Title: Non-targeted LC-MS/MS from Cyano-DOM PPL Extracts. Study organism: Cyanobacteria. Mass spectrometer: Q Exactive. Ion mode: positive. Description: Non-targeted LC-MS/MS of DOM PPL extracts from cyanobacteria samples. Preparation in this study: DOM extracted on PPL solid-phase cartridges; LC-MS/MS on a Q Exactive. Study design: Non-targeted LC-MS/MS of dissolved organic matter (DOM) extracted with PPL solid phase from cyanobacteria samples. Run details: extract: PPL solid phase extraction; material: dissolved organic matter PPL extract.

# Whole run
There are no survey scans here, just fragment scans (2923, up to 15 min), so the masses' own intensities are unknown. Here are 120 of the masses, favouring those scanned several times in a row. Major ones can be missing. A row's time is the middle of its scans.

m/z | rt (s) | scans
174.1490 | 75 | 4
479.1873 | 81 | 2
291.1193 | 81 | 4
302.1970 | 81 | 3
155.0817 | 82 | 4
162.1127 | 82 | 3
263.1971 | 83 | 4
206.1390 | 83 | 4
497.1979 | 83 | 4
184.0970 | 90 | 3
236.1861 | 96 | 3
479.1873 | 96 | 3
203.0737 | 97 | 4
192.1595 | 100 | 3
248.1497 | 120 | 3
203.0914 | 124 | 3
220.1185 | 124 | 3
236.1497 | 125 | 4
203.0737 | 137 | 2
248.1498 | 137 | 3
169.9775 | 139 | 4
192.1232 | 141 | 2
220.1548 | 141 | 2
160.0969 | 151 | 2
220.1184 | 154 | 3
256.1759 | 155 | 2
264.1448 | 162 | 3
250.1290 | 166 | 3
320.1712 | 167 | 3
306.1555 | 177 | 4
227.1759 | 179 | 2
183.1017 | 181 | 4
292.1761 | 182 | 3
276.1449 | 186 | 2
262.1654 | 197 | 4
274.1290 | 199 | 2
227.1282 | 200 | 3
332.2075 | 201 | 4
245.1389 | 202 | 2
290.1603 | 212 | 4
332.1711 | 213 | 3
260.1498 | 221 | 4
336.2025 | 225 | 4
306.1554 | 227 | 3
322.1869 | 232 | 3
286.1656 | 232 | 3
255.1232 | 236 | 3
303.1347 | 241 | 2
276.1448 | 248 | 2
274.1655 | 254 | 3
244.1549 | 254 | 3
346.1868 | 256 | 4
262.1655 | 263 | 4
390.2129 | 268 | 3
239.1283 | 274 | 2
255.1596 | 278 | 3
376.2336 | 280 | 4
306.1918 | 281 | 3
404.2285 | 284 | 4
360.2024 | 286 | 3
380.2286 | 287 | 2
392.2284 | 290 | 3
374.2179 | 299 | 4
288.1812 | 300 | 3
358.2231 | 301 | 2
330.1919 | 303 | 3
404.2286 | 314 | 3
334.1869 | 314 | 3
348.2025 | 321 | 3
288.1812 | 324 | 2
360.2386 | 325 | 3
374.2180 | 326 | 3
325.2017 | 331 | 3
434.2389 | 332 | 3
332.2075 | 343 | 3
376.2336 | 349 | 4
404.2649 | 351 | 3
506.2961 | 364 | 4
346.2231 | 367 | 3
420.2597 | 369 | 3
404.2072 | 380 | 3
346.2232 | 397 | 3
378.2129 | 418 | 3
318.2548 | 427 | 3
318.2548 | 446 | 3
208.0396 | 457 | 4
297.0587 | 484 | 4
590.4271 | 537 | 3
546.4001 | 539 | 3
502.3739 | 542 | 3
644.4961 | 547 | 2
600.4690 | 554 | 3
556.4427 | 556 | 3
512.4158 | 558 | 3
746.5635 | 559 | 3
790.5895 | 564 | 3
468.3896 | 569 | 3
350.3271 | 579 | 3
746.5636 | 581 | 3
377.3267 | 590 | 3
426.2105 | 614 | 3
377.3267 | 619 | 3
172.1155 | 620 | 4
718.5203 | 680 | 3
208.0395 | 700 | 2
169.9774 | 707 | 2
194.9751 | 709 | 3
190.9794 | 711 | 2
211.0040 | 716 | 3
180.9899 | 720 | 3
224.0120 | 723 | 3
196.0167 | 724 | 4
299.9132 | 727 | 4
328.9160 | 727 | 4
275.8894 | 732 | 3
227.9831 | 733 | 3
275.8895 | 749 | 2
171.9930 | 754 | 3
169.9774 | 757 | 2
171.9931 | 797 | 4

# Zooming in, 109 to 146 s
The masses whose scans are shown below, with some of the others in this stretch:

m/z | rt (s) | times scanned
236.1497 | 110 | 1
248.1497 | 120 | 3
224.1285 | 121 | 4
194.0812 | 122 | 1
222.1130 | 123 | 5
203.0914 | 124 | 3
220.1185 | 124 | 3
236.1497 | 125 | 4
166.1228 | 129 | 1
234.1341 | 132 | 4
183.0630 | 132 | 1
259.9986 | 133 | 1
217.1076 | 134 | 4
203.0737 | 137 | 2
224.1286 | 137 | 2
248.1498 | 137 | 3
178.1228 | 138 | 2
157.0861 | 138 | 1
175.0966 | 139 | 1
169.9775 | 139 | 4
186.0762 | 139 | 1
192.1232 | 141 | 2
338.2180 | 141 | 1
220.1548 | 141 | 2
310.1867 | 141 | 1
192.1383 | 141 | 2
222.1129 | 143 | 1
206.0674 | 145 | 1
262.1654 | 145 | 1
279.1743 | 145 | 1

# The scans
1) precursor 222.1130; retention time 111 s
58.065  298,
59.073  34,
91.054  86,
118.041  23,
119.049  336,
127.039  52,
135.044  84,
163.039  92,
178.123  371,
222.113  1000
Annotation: Composition C12H16NO3+; not identified further. Estimated probability 1.00.
Fragment ions: 58.065 = C3H8N+ | 91.054 = C7H7+ | 119.049 = C8H7O+ | 127.039 = C6H7O3+ | 135.044 = C8H7O2+ | 163.039 = C9H7O3+ | 178.123 = C11H16NO+ | 222.113 = C12H16NO3+ precursor
Structure candidates for C12H16NO3 [M]+, most likely first: 9% C[N+](C)(C)CC(=O)c1ccc(C(=O)O)cc1 (in silico) | 7% C[N+](C)(C)C(C(=O)O)C(=O)c1ccccc1 (in silico) | 84% none of these

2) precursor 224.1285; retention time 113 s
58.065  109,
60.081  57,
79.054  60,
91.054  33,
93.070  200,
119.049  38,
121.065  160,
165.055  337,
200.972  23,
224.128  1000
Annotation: Composition C12H18NO3+; not identified further. Estimated probability 1.00.
Fragment ions: 58.065 = C3H8N+ | 60.081 = C3H10N+ | 79.054 = C6H7+ | 91.054 = C7H7+ | 93.070 = C7H9+ | 119.049 = C8H7O+ | 121.065 = C8H9O+ | 165.055 = C9H9O3+ | 224.128 = C12H18NO3+ precursor

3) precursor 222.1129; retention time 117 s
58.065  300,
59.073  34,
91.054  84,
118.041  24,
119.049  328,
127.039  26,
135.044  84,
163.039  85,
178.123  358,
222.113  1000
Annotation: Composition C12H16NO3+; not identified further. Estimated probability 1.00.
Fragment ions: 58.065 = C3H8N+ | 91.054 = C7H7+ | 119.049 = C8H7O+ | 127.039 = C6H7O3+ | 135.044 = C8H7O2+ | 163.039 = C9H7O3+ | 178.123 = C11H16NO+ | 222.113 = C12H16NO3+ precursor
Structure candidates for C12H16NO3 [M]+, most likely first: 9% C[N+](C)(C)CC(=O)c1ccc(C(=O)O)cc1 (in silico) | 7% C[N+](C)(C)C(C(=O)O)C(=O)c1ccccc1 (in silico) | 84% none of these

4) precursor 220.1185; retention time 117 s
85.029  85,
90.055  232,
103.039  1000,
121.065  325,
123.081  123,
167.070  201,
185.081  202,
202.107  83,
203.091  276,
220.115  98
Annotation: Composition C9H18NO5+; not identified further. Estimated probability 1.00.
Fragment ions: 85.029 = C4H5O2+ | 90.055 = C3H8NO2+ | 103.039 = C4H7O3+ | 121.065 = C8H9O+ | 167.070 = C9H11O3+ | 185.081 = C9H13O4+ | 202.107 = C9H16NO4+ | 203.091 = C9H15O5+

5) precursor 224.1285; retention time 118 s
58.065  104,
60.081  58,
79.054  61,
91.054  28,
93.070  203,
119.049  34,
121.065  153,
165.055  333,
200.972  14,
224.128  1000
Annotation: Composition C12H18NO3+; not identified further. Estimated probability 1.00.
Fragment ions: 58.065 = C3H8N+ | 60.081 = C3H10N+ | 79.054 = C6H7+ | 91.054 = C7H7+ | 93.070 = C7H9+ | 119.049 = C8H7O+ | 121.065 = C8H9O+ | 165.055 = C9H9O3+ | 224.128 = C12H18NO3+ precursor

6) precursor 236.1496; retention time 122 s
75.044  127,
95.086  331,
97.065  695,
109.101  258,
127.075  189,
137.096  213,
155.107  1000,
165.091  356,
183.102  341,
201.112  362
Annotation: Composition C10H22NO5+; not identified further. Estimated probability 1.00.
Fragment ions: 75.044 = C3H7O2+ | 95.086 = C7H11+ | 97.065 = C6H9O+ | 109.101 = C8H13+ | 127.075 = C7H11O2+ | 137.096 = C9H13O+ | 155.107 = C9H15O2+ | 165.091 = C10H13O2+ | 183.102 = C10H15O3+ | 201.112 = C10H17O4+

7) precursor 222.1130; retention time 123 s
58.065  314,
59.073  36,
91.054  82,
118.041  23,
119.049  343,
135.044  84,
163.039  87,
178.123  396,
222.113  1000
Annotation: Composition C12H16NO3+; not identified further. Estimated probability 1.00.
Fragment ions: 58.065 = C3H8N+ | 91.054 = C7H7+ | 119.049 = C8H7O+ | 135.044 = C8H7O2+ | 163.039 = C9H7O3+ | 178.123 = C11H16NO+ | 222.113 = C12H16NO3+ precursor
Structure candidates for C12H16NO3 [M]+, most likely first: 9% C[N+](C)(C)CC(=O)c1ccc(C(=O)O)cc1 (in silico) | 7% C[N+](C)(C)C(C(=O)O)C(=O)c1ccccc1 (in silico) | 84% none of these

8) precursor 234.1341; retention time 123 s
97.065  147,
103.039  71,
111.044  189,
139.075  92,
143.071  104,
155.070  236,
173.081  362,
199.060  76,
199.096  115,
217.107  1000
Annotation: Composition C10H20NO5+; not identified further. Estimated probability 1.00.
Fragment ions: 97.065 = C6H9O+ | 103.039 = C4H7O3+ | 111.044 = C6H7O2+ | 139.075 = C8H11O2+ | 143.071 = C7H11O3+ | 155.070 = C8H11O3+ | 173.081 = C8H13O4+ | 199.096 = C10H15O4+ | 217.107 = C10H17O5+

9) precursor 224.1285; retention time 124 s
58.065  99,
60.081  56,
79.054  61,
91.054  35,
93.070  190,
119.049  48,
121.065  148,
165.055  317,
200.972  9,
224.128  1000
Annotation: Composition C12H18NO3+; not identified further. Estimated probability 1.00.
Fragment ions: 58.065 = C3H8N+ | 60.081 = C3H10N+ | 79.054 = C6H7+ | 91.054 = C7H7+ | 93.070 = C7H9+ | 119.049 = C8H7O+ | 121.065 = C8H9O+ | 165.055 = C9H9O3+ | 224.128 = C12H18NO3+ precursor

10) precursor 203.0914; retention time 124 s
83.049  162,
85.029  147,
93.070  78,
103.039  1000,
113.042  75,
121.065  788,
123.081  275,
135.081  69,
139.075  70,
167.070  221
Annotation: Composition C9H15O5+; not identified further. This ion alone may not settle the call. Estimated probability 0.95.
Fragment ions: 83.049 = C5H7O+ | 85.029 = C4H5O2+ | 93.070 = C7H9+ | 103.039 = C4H7O3+ | 121.065 = C8H9O+ | 139.075 = C8H11O2+ | 167.070 = C9H11O3+

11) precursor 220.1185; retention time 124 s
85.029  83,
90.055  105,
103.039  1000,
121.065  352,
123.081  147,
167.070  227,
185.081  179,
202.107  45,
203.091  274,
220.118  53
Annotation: Composition C9H18NO5+; not identified further. Estimated probability 1.00.
Fragment ions: 85.029 = C4H5O2+ | 90.055 = C3H8NO2+ | 103.039 = C4H7O3+ | 121.065 = C8H9O+ | 167.070 = C9H11O3+ | 185.081 = C9H13O4+ | 202.107 = C9H16NO4+ | 203.091 = C9H15O5+ | 220.118 = C9H18NO5+ precursor

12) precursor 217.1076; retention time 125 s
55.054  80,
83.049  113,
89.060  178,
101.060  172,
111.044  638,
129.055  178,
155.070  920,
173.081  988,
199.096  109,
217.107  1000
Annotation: Composition C10H17O5+; not identified further. Estimated probability 0.95.
Fragment ions: 55.054 = C4H7+ | 83.049 = C5H7O+ | 89.060 = C4H9O2+ | 101.060 = C5H9O2+ | 111.044 = C6H7O2+ | 129.055 = C6H9O3+ | 155.070 = C8H11O3+ | 173.081 = C8H13O4+ | 199.096 = C10H15O4+ | 217.107 = C10H17O5+ precursor

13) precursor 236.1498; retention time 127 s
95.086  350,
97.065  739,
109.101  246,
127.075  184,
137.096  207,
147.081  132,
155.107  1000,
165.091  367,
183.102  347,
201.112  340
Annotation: Composition C10H22NO5+; not identified further. Estimated probability 1.00.
Fragment ions: 95.086 = C7H11+ | 97.065 = C6H9O+ | 109.101 = C8H13+ | 127.075 = C7H11O2+ | 137.096 = C9H13O+ | 147.081 = C10H11O+ | 155.107 = C9H15O2+ | 165.091 = C10H13O2+ | 183.102 = C10H15O3+ | 201.112 = C10H17O4+

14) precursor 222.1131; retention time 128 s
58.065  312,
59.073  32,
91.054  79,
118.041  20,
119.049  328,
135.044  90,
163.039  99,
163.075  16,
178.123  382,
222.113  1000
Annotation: Composition C12H16NO3+; not identified further. Estimated probability 1.00.
Fragment ions: 58.065 = C3H8N+ | 91.054 = C7H7+ | 119.049 = C8H7O+ | 135.044 = C8H7O2+ | 163.039 = C9H7O3+ | 163.075 = C10H11O2+ | 178.123 = C11H16NO+ | 222.113 = C12H16NO3+ precursor
Structure candidates for C12H16NO3 [M]+, most likely first: 9% C[N+](C)(C)CC(=O)c1ccc(C(=O)O)cc1 (in silico) | 7% C[N+](C)(C)C(C(=O)O)C(=O)c1ccccc1 (in silico) | 84% none of these

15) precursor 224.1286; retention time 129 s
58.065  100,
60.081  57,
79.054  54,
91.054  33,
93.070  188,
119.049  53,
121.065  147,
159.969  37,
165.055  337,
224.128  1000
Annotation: Composition C12H18NO3+; not identified further. Estimated probability 1.00.
Fragment ions: 58.065 = C3H8N+ | 60.081 = C3H10N+ | 79.054 = C6H7+ | 91.054 = C7H7+ | 93.070 = C7H9+ | 119.049 = C8H7O+ | 121.065 = C8H9O+ | 165.055 = C9H9O3+ | 224.128 = C12H18NO3+ precursor

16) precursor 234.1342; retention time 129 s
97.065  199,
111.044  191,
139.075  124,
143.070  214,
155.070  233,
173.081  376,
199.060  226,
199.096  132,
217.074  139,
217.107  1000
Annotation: Composition C10H20NO5+; not identified further. Estimated probability 0.99.
Fragment ions: 97.065 = C6H9O+ | 111.044 = C6H7O2+ | 139.075 = C8H11O2+ | 143.070 = C7H11O3+ | 155.070 = C8H11O3+ | 173.081 = C8H13O4+ | 199.096 = C10H15O4+ | 217.107 = C10H17O5+

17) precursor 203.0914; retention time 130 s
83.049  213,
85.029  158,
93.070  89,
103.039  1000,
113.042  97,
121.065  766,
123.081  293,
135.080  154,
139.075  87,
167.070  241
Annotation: Composition C9H15O5+; not identified further. This ion alone may not settle the call. Estimated probability 0.98.
Fragment ions: 83.049 = C5H7O+ | 85.029 = C4H5O2+ | 93.070 = C7H9+ | 103.039 = C4H7O3+ | 121.065 = C8H9O+ | 139.075 = C8H11O2+ | 167.070 = C9H11O3+

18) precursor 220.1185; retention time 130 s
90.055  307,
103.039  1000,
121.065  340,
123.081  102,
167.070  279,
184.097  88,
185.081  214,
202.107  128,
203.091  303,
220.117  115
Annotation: Composition C9H18NO5+; not identified further. Estimated probability 1.00.
Fragment ions: 90.055 = C3H8NO2+ | 103.039 = C4H7O3+ | 121.065 = C8H9O+ | 167.070 = C9H11O3+ | 184.097 = C9H14NO3+ | 185.081 = C9H13O4+ | 202.107 = C9H16NO4+ | 203.091 = C9H15O5+ | 220.117 = C9H18NO5+ precursor

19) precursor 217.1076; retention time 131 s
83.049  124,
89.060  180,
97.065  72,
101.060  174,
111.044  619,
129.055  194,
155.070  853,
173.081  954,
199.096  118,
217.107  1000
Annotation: Composition C10H17O5+; not identified further. Estimated probability 0.99.
Fragment ions: 83.049 = C5H7O+ | 89.060 = C4H9O2+ | 97.065 = C6H9O+ | 101.060 = C5H9O2+ | 111.044 = C6H7O2+ | 129.055 = C6H9O3+ | 155.070 = C8H11O3+ | 173.081 = C8H13O4+ | 199.096 = C10H15O4+ | 217.107 = C10H17O5+ precursor

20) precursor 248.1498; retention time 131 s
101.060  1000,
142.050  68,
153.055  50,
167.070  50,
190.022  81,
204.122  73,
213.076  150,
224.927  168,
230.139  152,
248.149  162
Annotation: C11H22NO5+; most likely C11H18O5 as [M+NH4]+. No structure assigned. Estimated probability 0.71.
Fragment ions: 101.060 = C5H9O2+ | 153.055 = C8H9O3+ | 167.070 = C9H11O3+ | 204.122 = C9H18NO4+ | 230.139 = C11H20NO4+ | 248.149 = C11H22NO5+ precursor

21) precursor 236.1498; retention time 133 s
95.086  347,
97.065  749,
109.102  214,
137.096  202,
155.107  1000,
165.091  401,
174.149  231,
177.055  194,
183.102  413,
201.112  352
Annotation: Composition C10H22NO5+; not identified further. Estimated probability 1.00.
Fragment ions: 95.086 = C7H11+ | 97.065 = C6H9O+ | 109.102 = C8H13+ | 137.096 = C9H13O+ | 155.107 = C9H15O2+ | 165.091 = C10H13O2+ | 174.149 = C9H20NO2+ | 183.102 = C10H15O3+ | 201.112 = C10H17O4+

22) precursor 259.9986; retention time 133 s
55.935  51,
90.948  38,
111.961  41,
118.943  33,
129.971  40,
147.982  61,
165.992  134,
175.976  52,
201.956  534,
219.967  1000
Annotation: Likely inorganic or metal-containing ion. Estimated probability 0.80.

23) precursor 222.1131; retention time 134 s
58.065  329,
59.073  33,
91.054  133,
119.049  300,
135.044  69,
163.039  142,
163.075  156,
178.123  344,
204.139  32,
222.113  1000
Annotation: Composition C12H16NO3+; not identified further. Estimated probability 1.00.
Fragment ions: 58.065 = C3H8N+ | 91.054 = C7H7+ | 119.049 = C8H7O+ | 135.044 = C8H7O2+ | 163.039 = C9H7O3+ | 163.075 = C10H11O2+ | 178.123 = C11H16NO+ | 222.113 = C12H16NO3+ precursor
Structure candidates for C12H16NO3 [M]+, most likely first: 9% C[N+](C)(C)CC(=O)c1ccc(C(=O)O)cc1 (in silico) | 7% C[N+](C)(C)C(C(=O)O)C(=O)c1ccccc1 (in silico) | 84% none of these

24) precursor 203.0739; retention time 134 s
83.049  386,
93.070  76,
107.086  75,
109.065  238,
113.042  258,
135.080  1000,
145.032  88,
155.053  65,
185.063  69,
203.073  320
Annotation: Level 4: C9H15O3S+.
Fragment ions: 83.049 = C5H7O+ | 93.070 = C7H9+ | 107.086 = C8H11+ | 109.065 = C7H9O+ | 113.042 = C6H9S+ | 135.080 = C9H11O+ | 145.032 = C6H9O2S+ | 155.053 = C8H11OS+ | 185.063 = C9H13O2S+ | 203.073 = C9H15O3S+ precursor

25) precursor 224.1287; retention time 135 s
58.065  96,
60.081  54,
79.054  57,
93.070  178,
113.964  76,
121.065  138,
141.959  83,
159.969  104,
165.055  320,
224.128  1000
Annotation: Composition C12H18NO3+; not identified further. Estimated probability 1.00.
Fragment ions: 58.065 = C3H8N+ | 60.081 = C3H10N+ | 79.054 = C6H7+ | 93.070 = C7H9+ | 121.065 = C8H9O+ | 165.055 = C9H9O3+ | 224.128 = C12H18NO3+ precursor

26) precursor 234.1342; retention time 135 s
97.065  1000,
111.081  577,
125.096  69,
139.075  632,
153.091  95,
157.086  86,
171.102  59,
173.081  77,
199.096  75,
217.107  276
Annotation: C10H20NO5+; most likely C10H16O5 as [M+NH4]+. No structure assigned. Estimated probability 0.98.
Fragment ions: 97.065 = C6H9O+ | 111.081 = C7H11O+ | 125.096 = C8H13O+ | 139.075 = C8H11O2+ | 153.091 = C9H13O2+ | 157.086 = C8H13O3+ | 171.102 = C9H15O3+ | 173.081 = C8H13O4+ | 199.096 = C10H15O4+ | 217.107 = C10H17O5+

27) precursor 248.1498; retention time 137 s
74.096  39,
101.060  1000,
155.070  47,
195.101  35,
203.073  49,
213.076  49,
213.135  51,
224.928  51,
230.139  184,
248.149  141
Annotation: Composition C11H22NO5+; not identified further. Estimated probability 0.99.
Fragment ions: 101.060 = C5H9O2+ | 155.070 = C8H11O3+ | 230.139 = C11H20NO4+ | 248.149 = C11H22NO5+ precursor

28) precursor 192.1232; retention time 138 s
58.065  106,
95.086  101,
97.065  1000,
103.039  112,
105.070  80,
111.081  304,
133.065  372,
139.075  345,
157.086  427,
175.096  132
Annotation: C8H18NO4+; most likely C8H14O4 as [M+NH4]+. No structure assigned. Estimated probability 0.94.
Fragment ions: 95.086 = C7H11+ | 97.065 = C6H9O+ | 103.039 = C4H7O3+ | 111.081 = C7H11O+ | 139.075 = C8H11O2+ | 157.086 = C8H13O3+ | 175.096 = C8H15O4+

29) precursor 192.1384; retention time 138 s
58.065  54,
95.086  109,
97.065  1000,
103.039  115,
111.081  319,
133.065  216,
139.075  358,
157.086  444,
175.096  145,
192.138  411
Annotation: Composition C12H18NO+; not identified further. Estimated probability 0.98.
Fragment ions: 58.065 = C3H8N+ | 95.086 = C7H11+ | 97.065 = C6H9O+ | 111.081 = C7H11O+ | 133.065 = C9H9O+ | 192.138 = C12H18NO+ precursor
Structure candidates for C12H18NO [M]+, most likely first: 40% (4-acetylphenyl)methyl-trimethylazanium, CC(=O)c1ccc(C[N+](C)(C)C)cc1 | 4% trimethyl-(2-oxo-1-phenylpropyl)azanium, CC(=O)C(c1ccccc1)[N+](C)(C)C | 56% none of these

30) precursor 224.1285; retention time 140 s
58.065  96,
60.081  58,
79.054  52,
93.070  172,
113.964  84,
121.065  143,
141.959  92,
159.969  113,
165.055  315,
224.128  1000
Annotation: Composition C12H18NO3+; not identified further. Estimated probability 1.00.
Fragment ions: 58.065 = C3H8N+ | 60.081 = C3H10N+ | 79.054 = C6H7+ | 93.070 = C7H9+ | 121.065 = C8H9O+ | 165.055 = C9H9O3+ | 224.128 = C12H18NO3+ precursor

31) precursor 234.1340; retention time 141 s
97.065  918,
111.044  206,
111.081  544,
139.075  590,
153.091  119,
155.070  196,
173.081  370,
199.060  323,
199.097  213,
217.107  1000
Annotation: C10H20NO5+; most likely C10H16O5 as [M+NH4]+. No structure assigned. Estimated probability 0.98.
Fragment ions: 97.065 = C6H9O+ | 111.044 = C6H7O2+ | 111.081 = C7H11O+ | 139.075 = C8H11O2+ | 153.091 = C9H13O2+ | 155.070 = C8H11O3+ | 173.081 = C8H13O4+ | 199.097 = C10H15O4+ | 217.107 = C10H17O5+

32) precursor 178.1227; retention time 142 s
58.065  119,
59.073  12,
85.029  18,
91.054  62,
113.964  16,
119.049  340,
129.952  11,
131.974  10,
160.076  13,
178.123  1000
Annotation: Composition C11H16NO+; not identified further. Estimated probability 1.00.
Fragment ions: 58.065 = C3H8N+ | 91.054 = C7H7+ | 119.049 = C8H7O+ | 178.123 = C11H16NO+ precursor
Structure candidates for C11H16NO [M]+, most likely first: 15% (3-formylphenyl)methyl-trimethylazanium, C[N+](C)(C)Cc1cccc(C=O)c1 | 15% (2-formylphenyl)methyl-trimethylazanium, C[N+](C)(C)Cc1ccccc1C=O | 15% trimethyl(phenacyl)azanium, C[N+](C)(C)CC(=O)c1ccccc1 | 4% (4-formylphenyl)methyl-trimethylazanium, C[N+](C)(C)Cc1ccc(C=O)cc1 | 51% none of these

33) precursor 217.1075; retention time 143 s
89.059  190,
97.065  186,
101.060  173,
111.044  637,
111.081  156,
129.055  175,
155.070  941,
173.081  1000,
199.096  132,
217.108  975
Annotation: Composition C10H17O5+; not identified further. Estimated probability 0.99.
Fragment ions: 89.059 = C4H9O2+ | 97.065 = C6H9O+ | 101.060 = C5H9O2+ | 111.044 = C6H7O2+ | 111.081 = C7H11O+ | 129.055 = C6H9O3+ | 155.070 = C8H11O3+ | 173.081 = C8H13O4+ | 199.096 = C10H15O4+ | 217.108 = C10H17O5+ precursor

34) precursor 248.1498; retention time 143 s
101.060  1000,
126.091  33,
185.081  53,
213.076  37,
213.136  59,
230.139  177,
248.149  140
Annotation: Composition C11H22NO5+; not identified further. Estimated probability 0.99.
Fragment ions: 101.060 = C5H9O2+ | 185.081 = C9H13O4+ | 230.139 = C11H20NO4+ | 248.149 = C11H22NO5+ precursor

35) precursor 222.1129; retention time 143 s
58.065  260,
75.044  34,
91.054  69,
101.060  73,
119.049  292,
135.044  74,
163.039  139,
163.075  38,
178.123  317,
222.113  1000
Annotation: Composition C12H16NO3+; not identified further. Estimated probability 1.00.
Fragment ions: 58.065 = C3H8N+ | 75.044 = C3H7O2+ | 91.054 = C7H7+ | 101.060 = C5H9O2+ | 119.049 = C8H7O+ | 135.044 = C8H7O2+ | 163.039 = C9H7O3+ | 163.075 = C10H11O2+ | 178.123 = C11H16NO+ | 222.113 = C12H16NO3+ precursor

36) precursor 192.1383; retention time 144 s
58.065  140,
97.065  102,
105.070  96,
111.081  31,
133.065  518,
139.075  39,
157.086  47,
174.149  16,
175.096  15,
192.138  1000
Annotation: Composition C12H18NO+; not identified further. Estimated probability 0.98.
Fragment ions: 58.065 = C3H8N+ | 97.065 = C6H9O+ | 105.070 = C8H9+ | 111.081 = C7H11O+ | 133.065 = C9H9O+ | 192.138 = C12H18NO+ precursor
Structure candidates for C12H18NO [M]+, most likely first: 40% (4-acetylphenyl)methyl-trimethylazanium, CC(=O)c1ccc(C[N+](C)(C)C)cc1 | 4% trimethyl-(2-oxo-1-phenylpropyl)azanium, CC(=O)C(c1ccccc1)[N+](C)(C)C | 56% none of these

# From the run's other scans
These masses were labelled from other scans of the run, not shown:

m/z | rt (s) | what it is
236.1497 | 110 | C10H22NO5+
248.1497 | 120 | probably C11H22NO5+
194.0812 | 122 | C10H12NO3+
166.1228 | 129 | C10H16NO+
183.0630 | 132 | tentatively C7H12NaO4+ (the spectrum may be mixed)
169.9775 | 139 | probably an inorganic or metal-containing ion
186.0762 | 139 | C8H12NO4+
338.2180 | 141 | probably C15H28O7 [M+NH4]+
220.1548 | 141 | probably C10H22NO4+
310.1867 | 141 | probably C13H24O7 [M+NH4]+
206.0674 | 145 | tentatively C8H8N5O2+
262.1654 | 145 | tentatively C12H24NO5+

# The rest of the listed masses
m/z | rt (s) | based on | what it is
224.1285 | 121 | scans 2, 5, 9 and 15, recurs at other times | C12H18NO3+ (perhaps background, or a peak's tail)
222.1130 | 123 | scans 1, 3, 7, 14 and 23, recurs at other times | C12H16NO3+ (perhaps background, or a peak's tail)
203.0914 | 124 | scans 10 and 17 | probably C9H15O5+
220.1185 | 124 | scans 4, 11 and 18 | C9H18NO5+
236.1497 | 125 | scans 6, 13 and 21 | C10H22NO5+
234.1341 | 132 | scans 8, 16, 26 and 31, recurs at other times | probably C10H16O5 [M+NH4]+ (perhaps background, or a peak's tail)
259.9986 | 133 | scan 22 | probably an inorganic or metal-containing ion
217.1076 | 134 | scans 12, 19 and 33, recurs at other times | C10H17O5+ (perhaps background, or a peak's tail)
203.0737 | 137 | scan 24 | C9H15O3S+
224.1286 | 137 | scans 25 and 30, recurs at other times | C12H18NO3+ (perhaps background, or a peak's tail)
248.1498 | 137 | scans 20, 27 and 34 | probably C11H18O5 [M+NH4]+
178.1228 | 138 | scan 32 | C11H16NO+
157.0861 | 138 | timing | probably [M+H-H2O]+ of the molecule that gives 192.1232 (C8H14O4)
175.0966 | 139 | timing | probably [M+H]+ of the molecule that gives 192.1232 (C8H14O4)
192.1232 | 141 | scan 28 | probably C8H14O4 [M+NH4]+
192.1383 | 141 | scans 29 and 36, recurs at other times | C12H18NO+ (perhaps background, or a peak's tail)
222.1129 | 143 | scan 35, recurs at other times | C12H16NO3+ (perhaps background, or a peak's tail)
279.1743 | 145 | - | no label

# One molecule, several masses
- At 141 s, 3 masses probably come from one molecule, C8H14O4: 192.1232 [M+NH4]+, 175.0966 [M+H]+ and 157.0861 [M+H-H2O]+.